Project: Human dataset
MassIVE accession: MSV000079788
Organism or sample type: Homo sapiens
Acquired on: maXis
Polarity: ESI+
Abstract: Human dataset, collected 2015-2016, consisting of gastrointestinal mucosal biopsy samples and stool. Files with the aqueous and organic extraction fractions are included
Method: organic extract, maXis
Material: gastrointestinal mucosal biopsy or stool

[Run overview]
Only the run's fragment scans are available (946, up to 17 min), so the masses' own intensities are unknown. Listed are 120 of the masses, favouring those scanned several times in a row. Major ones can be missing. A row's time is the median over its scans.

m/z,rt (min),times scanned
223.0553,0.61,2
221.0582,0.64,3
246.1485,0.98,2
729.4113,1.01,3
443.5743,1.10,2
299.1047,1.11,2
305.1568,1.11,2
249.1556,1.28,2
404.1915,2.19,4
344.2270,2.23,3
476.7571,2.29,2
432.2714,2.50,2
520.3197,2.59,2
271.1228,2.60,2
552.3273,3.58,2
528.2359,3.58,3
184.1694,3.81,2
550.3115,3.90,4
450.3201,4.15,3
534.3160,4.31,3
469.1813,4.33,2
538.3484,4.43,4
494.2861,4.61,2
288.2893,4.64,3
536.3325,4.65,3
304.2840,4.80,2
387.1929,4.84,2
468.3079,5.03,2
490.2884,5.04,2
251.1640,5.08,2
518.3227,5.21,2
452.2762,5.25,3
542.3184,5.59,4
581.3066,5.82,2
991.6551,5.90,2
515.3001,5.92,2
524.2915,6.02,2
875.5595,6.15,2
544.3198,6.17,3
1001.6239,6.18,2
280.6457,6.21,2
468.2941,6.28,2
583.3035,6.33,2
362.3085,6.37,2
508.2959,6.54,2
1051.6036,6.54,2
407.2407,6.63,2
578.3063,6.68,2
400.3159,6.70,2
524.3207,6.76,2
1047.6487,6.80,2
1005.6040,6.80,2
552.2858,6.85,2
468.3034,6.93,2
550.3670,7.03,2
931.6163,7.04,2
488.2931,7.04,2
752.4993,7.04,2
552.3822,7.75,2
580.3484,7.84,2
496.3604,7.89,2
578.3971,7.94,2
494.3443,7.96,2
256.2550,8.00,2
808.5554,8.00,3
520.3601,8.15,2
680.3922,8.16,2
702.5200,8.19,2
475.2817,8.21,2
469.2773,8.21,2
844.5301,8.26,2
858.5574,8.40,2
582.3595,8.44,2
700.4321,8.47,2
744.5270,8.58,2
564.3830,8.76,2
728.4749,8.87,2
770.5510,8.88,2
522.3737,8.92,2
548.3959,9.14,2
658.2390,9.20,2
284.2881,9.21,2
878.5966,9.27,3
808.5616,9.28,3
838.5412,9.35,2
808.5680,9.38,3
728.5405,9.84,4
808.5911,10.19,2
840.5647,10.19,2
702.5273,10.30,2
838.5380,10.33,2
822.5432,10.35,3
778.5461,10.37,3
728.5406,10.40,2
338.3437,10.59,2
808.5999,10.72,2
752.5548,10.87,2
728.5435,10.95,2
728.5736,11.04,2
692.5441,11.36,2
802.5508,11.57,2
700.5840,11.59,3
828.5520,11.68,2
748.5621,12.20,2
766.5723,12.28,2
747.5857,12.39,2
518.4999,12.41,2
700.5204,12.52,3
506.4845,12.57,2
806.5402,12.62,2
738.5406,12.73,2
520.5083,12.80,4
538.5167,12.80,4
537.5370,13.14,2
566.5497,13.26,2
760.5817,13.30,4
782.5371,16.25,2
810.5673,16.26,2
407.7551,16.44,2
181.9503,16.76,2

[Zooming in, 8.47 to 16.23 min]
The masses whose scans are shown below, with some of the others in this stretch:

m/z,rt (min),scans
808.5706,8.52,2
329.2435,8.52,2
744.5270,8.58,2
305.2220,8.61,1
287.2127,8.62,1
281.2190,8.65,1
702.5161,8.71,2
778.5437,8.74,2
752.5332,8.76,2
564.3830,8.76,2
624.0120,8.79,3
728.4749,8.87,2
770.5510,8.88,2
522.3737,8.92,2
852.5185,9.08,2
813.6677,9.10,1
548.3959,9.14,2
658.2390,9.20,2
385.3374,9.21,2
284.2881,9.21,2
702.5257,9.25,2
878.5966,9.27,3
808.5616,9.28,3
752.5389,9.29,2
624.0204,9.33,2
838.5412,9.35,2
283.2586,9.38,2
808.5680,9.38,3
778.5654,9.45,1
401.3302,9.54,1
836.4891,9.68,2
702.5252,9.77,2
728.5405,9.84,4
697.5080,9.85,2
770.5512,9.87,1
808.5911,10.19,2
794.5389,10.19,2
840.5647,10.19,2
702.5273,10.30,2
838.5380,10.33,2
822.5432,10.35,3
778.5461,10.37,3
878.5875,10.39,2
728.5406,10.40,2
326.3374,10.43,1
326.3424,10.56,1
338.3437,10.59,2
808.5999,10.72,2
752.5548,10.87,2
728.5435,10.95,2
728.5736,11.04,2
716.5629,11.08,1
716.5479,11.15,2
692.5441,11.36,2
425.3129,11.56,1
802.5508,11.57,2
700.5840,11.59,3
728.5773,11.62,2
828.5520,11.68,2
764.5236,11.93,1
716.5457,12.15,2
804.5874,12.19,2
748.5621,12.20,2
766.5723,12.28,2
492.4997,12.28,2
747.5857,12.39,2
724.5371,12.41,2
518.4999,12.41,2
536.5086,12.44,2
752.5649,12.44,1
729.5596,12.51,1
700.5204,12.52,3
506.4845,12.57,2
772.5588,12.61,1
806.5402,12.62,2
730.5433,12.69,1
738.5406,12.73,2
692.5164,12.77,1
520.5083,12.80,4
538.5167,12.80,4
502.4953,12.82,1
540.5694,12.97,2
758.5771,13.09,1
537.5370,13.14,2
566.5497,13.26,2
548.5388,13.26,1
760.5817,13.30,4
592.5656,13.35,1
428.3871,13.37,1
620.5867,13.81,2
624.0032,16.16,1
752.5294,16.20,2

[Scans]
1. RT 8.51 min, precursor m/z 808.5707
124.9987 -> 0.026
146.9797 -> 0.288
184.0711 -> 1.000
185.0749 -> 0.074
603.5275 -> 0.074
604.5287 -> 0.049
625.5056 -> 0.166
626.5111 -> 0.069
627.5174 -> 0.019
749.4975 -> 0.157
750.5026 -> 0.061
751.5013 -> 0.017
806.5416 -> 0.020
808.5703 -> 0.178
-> Ion formula probably C42H83NO11P+. This scan alone may not settle the call.

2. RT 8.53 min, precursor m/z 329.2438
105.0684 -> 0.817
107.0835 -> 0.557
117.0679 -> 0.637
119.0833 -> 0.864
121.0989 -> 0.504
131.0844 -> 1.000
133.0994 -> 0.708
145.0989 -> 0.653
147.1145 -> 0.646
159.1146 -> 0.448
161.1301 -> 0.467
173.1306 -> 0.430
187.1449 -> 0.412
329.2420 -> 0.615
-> Ion formula probably C20H34NaO2+. This scan alone may not settle the call.
Annotated peaks: 131.0844 = C10H11+ | 329.2420 = C20H34NaO2+ (precursor)

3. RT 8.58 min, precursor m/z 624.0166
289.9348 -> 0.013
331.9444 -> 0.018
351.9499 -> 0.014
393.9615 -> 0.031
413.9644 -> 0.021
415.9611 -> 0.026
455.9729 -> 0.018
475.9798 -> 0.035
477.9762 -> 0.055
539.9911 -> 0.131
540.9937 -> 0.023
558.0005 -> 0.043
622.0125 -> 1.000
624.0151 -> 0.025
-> Likely inorganic or metal-containing ion.

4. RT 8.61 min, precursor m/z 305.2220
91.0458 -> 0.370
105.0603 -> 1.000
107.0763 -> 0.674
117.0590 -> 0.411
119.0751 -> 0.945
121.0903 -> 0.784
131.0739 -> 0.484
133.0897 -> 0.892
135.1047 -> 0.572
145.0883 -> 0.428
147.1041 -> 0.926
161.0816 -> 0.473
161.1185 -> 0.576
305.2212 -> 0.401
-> Not annotated.

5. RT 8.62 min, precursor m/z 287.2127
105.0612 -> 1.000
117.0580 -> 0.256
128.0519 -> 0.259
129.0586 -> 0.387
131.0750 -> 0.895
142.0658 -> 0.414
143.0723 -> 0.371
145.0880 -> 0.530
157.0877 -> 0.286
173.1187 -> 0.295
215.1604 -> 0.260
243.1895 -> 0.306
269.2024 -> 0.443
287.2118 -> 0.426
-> Losses from the precursor: H2O to 269.2024.

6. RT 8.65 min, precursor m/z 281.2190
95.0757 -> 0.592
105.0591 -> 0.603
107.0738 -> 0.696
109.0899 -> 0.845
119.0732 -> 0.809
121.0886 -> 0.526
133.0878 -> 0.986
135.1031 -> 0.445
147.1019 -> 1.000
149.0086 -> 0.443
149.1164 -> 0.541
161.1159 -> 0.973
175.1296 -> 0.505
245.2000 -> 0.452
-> No annotation.

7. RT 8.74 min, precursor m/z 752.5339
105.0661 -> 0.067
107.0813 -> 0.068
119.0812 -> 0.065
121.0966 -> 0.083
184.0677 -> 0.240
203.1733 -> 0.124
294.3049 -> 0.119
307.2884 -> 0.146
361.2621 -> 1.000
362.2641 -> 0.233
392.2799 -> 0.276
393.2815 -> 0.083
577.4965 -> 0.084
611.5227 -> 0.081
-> Fragments with one fitting formula: 121.0966 C4H13N2O2+, 119.0812 C4H11N2O2+, 107.0813 C3H11N2O2+.

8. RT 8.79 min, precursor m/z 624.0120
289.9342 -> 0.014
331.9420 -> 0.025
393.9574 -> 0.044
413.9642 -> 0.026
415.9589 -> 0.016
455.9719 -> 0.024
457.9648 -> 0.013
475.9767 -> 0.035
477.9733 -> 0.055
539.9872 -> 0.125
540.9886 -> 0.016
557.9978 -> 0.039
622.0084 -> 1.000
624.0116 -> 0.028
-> Likely inorganic or metal-containing ion.

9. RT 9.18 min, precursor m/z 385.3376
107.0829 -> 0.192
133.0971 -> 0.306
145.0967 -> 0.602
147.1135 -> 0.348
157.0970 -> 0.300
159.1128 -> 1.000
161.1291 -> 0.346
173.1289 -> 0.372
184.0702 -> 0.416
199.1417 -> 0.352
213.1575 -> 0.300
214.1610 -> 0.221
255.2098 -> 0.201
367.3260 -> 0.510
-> Losses from the precursor: H2O to 367.3260. Fragments with one fitting formula: 145.0967 C6H13N2O2+.

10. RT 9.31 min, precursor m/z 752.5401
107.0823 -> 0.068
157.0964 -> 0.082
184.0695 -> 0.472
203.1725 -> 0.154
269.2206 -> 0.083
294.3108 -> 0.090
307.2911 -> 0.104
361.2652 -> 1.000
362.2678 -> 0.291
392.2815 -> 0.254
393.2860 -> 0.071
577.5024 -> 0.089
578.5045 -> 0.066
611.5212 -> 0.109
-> Losses from the precursor: C2H8NO4P to 611.5212.

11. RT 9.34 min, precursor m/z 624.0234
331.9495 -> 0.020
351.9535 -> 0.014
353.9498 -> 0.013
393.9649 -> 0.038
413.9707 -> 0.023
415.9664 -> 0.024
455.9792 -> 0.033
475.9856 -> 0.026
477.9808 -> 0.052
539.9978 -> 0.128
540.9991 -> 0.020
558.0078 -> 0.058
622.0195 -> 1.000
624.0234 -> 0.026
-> Likely inorganic or metal-containing ion. This scan alone may not settle the call.

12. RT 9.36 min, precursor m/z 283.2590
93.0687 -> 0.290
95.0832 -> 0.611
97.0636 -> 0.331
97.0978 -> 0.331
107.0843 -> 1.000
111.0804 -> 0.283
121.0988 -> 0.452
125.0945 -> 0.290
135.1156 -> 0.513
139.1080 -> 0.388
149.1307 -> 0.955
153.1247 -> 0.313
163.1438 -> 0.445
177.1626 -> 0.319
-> Unknown.

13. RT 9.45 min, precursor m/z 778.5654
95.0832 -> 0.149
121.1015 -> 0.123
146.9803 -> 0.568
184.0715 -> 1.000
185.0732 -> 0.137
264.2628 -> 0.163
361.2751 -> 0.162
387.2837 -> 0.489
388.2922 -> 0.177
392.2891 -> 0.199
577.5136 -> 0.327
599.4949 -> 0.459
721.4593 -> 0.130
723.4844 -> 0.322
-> Fragments with one fitting formula: 121.1015 C9H13+.

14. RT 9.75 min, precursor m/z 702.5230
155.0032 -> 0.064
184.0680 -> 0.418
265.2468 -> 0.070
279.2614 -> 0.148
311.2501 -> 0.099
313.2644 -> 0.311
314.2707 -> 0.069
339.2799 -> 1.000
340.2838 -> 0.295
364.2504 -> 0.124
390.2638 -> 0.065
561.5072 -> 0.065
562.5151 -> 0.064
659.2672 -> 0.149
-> No annotation.

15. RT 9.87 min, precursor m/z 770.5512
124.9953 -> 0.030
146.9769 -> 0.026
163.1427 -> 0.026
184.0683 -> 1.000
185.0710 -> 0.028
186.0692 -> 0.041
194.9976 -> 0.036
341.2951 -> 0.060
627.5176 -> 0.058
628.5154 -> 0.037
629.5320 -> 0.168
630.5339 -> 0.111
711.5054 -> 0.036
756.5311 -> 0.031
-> Ion formula probably C44H77NNaO8+. Another ion of the same compound would help confirm this. Some main peaks are unassigned, so the spectrum may be mixed.

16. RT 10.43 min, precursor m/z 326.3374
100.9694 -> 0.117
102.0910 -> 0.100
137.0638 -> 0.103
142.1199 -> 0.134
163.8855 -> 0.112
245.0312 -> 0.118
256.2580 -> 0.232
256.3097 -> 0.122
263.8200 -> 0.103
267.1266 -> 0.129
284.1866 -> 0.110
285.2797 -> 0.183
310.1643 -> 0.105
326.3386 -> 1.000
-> Fragments with one fitting formula: 102.0910 C5H12NO+.

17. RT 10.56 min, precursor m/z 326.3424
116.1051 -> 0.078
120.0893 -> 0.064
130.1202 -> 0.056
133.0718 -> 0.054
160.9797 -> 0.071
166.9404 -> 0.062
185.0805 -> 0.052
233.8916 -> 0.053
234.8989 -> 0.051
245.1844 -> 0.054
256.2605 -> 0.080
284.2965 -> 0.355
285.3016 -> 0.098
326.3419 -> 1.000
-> Losses from the precursor: C3H6 to 284.2965.

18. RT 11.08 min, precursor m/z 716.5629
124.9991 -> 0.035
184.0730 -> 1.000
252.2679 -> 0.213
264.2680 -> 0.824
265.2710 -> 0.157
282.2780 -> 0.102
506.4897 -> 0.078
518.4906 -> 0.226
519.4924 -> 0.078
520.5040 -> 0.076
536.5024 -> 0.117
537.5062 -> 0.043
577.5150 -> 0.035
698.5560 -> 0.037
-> Tentative: HexCer 34:1;O3 (C40H77NO9, [M+H]+). Only the total of carbons and double bonds is known.
Annotated peaks: 252.2679 = C17H34N+ | 264.2680 = C18H34N+ | 282.2780 = C18H36NO+ | 506.4897 = C33H64NO2+ | 518.4906 = C34H64NO2+

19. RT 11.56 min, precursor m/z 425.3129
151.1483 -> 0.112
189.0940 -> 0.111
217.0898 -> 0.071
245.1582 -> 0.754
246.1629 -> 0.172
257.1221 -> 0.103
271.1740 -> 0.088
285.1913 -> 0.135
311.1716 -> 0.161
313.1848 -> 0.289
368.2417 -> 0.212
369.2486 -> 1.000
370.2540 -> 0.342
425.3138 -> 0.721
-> Losses from the precursor: C4H8 to 369.2486. Fragments with one fitting formula: 151.1483 C11H19+.

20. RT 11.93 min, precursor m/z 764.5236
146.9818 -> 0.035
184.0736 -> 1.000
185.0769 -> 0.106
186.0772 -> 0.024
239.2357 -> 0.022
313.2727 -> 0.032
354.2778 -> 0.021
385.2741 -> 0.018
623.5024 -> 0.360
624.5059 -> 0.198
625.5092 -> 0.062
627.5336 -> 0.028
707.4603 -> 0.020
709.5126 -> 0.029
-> Ion formula C43H75NO8P+; adduct and structure open.
Annotated peaks: 623.5024 = C41H67O4+

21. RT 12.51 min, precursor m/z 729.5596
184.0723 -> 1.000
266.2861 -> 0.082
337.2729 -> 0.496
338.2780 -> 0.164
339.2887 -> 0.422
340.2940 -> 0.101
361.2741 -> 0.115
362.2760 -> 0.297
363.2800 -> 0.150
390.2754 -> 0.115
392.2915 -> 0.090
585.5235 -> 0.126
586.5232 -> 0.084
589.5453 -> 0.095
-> Ion formula probably C41H79NO7P+. The selected precursor is its M+1 isotope peak.

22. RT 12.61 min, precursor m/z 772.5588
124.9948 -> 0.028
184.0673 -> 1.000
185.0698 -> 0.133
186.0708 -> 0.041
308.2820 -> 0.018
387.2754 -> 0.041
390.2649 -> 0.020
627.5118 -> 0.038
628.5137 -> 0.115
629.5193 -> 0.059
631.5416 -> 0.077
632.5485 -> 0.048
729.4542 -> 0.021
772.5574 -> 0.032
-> Ion formula probably C44H80NNaO6P+. Another ion of the same compound would help confirm this. Some main peaks are unassigned, so the spectrum may be mixed.

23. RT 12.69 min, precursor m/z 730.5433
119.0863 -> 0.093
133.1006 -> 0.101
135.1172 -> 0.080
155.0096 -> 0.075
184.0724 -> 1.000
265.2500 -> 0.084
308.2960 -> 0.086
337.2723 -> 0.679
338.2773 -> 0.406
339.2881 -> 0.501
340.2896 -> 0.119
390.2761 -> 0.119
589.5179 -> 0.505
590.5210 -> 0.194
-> Fragments with one fitting formula: 135.1172 C10H15+, 133.1006 C10H13+.

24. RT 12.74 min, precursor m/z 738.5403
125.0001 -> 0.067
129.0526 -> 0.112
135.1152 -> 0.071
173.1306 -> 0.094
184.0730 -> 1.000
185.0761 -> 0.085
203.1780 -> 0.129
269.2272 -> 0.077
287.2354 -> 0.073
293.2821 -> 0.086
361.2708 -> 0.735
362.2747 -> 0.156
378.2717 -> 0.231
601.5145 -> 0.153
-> Ion formula C42H77NO7P+; adduct and structure open.
Annotated peaks: 125.0001 = C2H6O4P+ | 203.1780 = C15H23+ | 287.2354 = C20H31O+ | 293.2821 = C20H37O+ | 361.2708 = C23H37O3+ | 601.5145 = C39H69O4+

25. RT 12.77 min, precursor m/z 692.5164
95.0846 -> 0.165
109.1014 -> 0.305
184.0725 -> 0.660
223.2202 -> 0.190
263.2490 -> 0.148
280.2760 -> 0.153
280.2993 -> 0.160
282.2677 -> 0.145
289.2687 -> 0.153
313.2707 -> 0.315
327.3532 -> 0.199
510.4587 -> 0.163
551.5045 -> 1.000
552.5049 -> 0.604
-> Formula only (level 4): ion C37H75NO8P+; adduct uncertain.
Annotated peaks: 95.0846 = C7H11+ | 109.1014 = C8H13+ | 280.2993 = C19H38N+

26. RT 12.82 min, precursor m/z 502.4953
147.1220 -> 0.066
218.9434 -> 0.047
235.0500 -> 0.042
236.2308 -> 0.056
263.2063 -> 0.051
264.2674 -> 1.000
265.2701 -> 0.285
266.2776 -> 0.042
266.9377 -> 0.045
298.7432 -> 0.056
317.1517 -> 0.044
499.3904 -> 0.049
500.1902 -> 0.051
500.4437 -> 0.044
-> Ion formula probably C34H64NO+. Another ion of the same compound would help confirm this.
Annotated peaks: 264.2674 = C18H34N+

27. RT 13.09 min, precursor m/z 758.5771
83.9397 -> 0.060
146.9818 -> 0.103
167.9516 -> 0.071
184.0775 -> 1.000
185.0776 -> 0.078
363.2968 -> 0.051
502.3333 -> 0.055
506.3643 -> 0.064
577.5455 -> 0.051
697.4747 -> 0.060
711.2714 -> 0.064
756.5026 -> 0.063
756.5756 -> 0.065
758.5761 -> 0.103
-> Ion formula probably C41H81N3O7P+.

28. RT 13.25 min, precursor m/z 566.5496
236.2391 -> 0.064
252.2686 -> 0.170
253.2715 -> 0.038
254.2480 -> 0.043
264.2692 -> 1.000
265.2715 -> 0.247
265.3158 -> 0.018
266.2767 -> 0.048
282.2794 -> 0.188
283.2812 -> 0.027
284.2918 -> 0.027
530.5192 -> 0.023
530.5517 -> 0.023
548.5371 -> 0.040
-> Level 3: Cer 18:1;O2/18:0 | C36H71NO3 | [M+H]+.
Annotated peaks: 252.2686 = C17H34N+ | 254.2480 = C16H32NO+ | 282.2794 = C18H36NO+

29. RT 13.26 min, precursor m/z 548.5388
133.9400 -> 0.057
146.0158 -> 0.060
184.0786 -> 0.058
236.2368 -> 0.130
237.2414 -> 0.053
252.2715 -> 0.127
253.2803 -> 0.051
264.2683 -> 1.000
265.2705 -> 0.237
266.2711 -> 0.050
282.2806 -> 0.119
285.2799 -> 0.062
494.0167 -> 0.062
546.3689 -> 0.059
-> Elutes with scan 28, and together they fit one molecule, C36H71NO3, as [M+H]+ there and [M+H-H2O]+ here. The fragments point to ceramide: Cer 18:1;O2/18:0, C36H71NO3, [M+H-H2O]+. Double-bond positions are not determined.
Annotated peaks: 236.2368 = C16H30N+ | 264.2683 = C18H34N+

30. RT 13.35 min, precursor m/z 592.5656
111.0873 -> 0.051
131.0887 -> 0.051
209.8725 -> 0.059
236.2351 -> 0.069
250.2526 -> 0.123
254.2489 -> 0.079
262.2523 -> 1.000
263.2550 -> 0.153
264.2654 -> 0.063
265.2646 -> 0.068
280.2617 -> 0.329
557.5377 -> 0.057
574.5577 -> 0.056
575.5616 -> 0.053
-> Formula candidates: C38H74NO3+, score 0.89. If right, neutral C38H73NO3, [M+H]+. If C38H74NO3+: assigned ions: 280.2617 C18H34NO+, 262.2523 C18H32N+, 250.2526 C17H32N+.

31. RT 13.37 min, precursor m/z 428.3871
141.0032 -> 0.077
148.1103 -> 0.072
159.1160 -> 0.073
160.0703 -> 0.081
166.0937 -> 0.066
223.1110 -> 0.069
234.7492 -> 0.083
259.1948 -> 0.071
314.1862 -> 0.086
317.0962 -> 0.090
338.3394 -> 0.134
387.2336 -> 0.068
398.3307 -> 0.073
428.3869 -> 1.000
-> Ion formula probably C29H50NO+.

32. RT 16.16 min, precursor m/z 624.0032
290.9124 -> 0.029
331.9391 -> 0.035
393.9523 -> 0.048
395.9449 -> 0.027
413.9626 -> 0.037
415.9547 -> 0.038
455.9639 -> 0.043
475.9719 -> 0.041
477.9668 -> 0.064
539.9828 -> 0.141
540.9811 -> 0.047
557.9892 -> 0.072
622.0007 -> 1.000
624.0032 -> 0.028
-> Likely inorganic or metal-containing ion.

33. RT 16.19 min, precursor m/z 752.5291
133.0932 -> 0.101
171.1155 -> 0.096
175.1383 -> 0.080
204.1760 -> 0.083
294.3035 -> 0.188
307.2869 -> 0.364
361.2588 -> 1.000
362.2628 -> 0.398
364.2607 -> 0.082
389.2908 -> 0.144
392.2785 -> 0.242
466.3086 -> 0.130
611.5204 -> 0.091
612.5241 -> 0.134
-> Fragments with one fitting formula: 171.1155 C13H15+.

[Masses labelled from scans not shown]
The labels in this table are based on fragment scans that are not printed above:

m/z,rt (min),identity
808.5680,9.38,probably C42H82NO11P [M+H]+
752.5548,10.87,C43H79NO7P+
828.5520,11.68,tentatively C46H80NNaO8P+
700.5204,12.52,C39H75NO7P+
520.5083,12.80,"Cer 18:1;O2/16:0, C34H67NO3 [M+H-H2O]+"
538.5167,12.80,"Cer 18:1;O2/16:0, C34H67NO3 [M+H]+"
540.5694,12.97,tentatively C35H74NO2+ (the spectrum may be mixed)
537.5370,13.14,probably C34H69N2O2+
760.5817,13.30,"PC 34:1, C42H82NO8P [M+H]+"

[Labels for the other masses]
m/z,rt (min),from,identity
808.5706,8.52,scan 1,tentatively C42H83NO11P+
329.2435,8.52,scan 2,tentatively C20H34NaO2+
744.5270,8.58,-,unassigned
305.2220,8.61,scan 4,unassigned
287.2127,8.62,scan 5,unassigned
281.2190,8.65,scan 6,unassigned
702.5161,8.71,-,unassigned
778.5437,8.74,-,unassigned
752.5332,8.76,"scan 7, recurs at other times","unassigned (perhaps background, or a peak's tail)"
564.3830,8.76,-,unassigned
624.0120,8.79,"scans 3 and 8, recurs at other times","probably an inorganic or metal-containing ion (perhaps background, or a peak's tail)"
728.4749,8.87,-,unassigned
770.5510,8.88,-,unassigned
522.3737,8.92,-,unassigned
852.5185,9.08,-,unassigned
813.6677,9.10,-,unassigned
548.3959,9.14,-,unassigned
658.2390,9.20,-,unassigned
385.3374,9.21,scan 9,unassigned
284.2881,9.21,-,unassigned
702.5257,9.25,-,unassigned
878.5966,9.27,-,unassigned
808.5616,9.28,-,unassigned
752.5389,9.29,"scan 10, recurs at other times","unassigned (perhaps background, or a peak's tail)"
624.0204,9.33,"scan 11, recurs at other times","probably an inorganic or metal-containing ion (perhaps background, or a peak's tail)"
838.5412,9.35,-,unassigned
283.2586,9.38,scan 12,unassigned
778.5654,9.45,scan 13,unassigned
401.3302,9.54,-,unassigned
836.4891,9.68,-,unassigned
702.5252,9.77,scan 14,unassigned
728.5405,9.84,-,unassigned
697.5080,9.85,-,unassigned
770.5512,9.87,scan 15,tentatively C44H77NNaO8+ (the spectrum may be mixed)
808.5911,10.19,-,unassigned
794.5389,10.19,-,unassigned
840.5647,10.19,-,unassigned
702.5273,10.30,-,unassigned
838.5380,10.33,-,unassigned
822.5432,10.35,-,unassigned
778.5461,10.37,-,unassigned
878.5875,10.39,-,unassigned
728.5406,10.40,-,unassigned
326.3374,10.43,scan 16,unassigned
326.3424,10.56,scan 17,unassigned
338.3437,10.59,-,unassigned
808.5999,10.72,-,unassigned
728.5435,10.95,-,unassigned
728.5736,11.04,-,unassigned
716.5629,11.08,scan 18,"tentatively HexCer 34:1;O3 or an isomer, C40H77NO9 [M+H]+"
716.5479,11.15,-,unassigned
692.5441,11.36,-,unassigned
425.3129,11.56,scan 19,unassigned
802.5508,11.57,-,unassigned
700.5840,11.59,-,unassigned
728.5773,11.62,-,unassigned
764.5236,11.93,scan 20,C43H75NO8P+
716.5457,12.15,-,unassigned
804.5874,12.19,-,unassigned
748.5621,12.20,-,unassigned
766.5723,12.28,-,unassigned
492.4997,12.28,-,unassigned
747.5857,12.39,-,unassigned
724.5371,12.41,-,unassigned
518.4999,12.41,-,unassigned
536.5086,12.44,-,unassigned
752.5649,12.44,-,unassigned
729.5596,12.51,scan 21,perhaps an isotope peak of C41H79NO7P+
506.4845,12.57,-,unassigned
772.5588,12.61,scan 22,tentatively C44H80NNaO6P+ (the spectrum may be mixed)
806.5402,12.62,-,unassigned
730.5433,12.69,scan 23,unassigned
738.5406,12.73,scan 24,C42H77NO7P+
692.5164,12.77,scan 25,C37H75NO8P+
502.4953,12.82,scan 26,tentatively C34H64NO+
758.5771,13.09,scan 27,tentatively C41H81N3O7P+
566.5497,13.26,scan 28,"Cer 18:1;O2/18:0, C36H71NO3 [M+H]+"
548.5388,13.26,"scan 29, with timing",probably [M+H-H2O]+ of the molecule that gives 566.5497 (Cer 18:1;O2/18:0)
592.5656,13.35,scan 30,unassigned
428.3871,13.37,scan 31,tentatively C29H50NO+
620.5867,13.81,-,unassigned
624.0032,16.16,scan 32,probably an inorganic or metal-containing ion
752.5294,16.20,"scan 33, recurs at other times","unassigned (perhaps background, or a peak's tail)"

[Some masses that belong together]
- At 13.26 min, 2 masses probably come from one molecule, Cer 18:1;O2/18:0 (C36H71NO3): 566.5497 [M+H]+ and 548.5388 [M+H-H2O]+.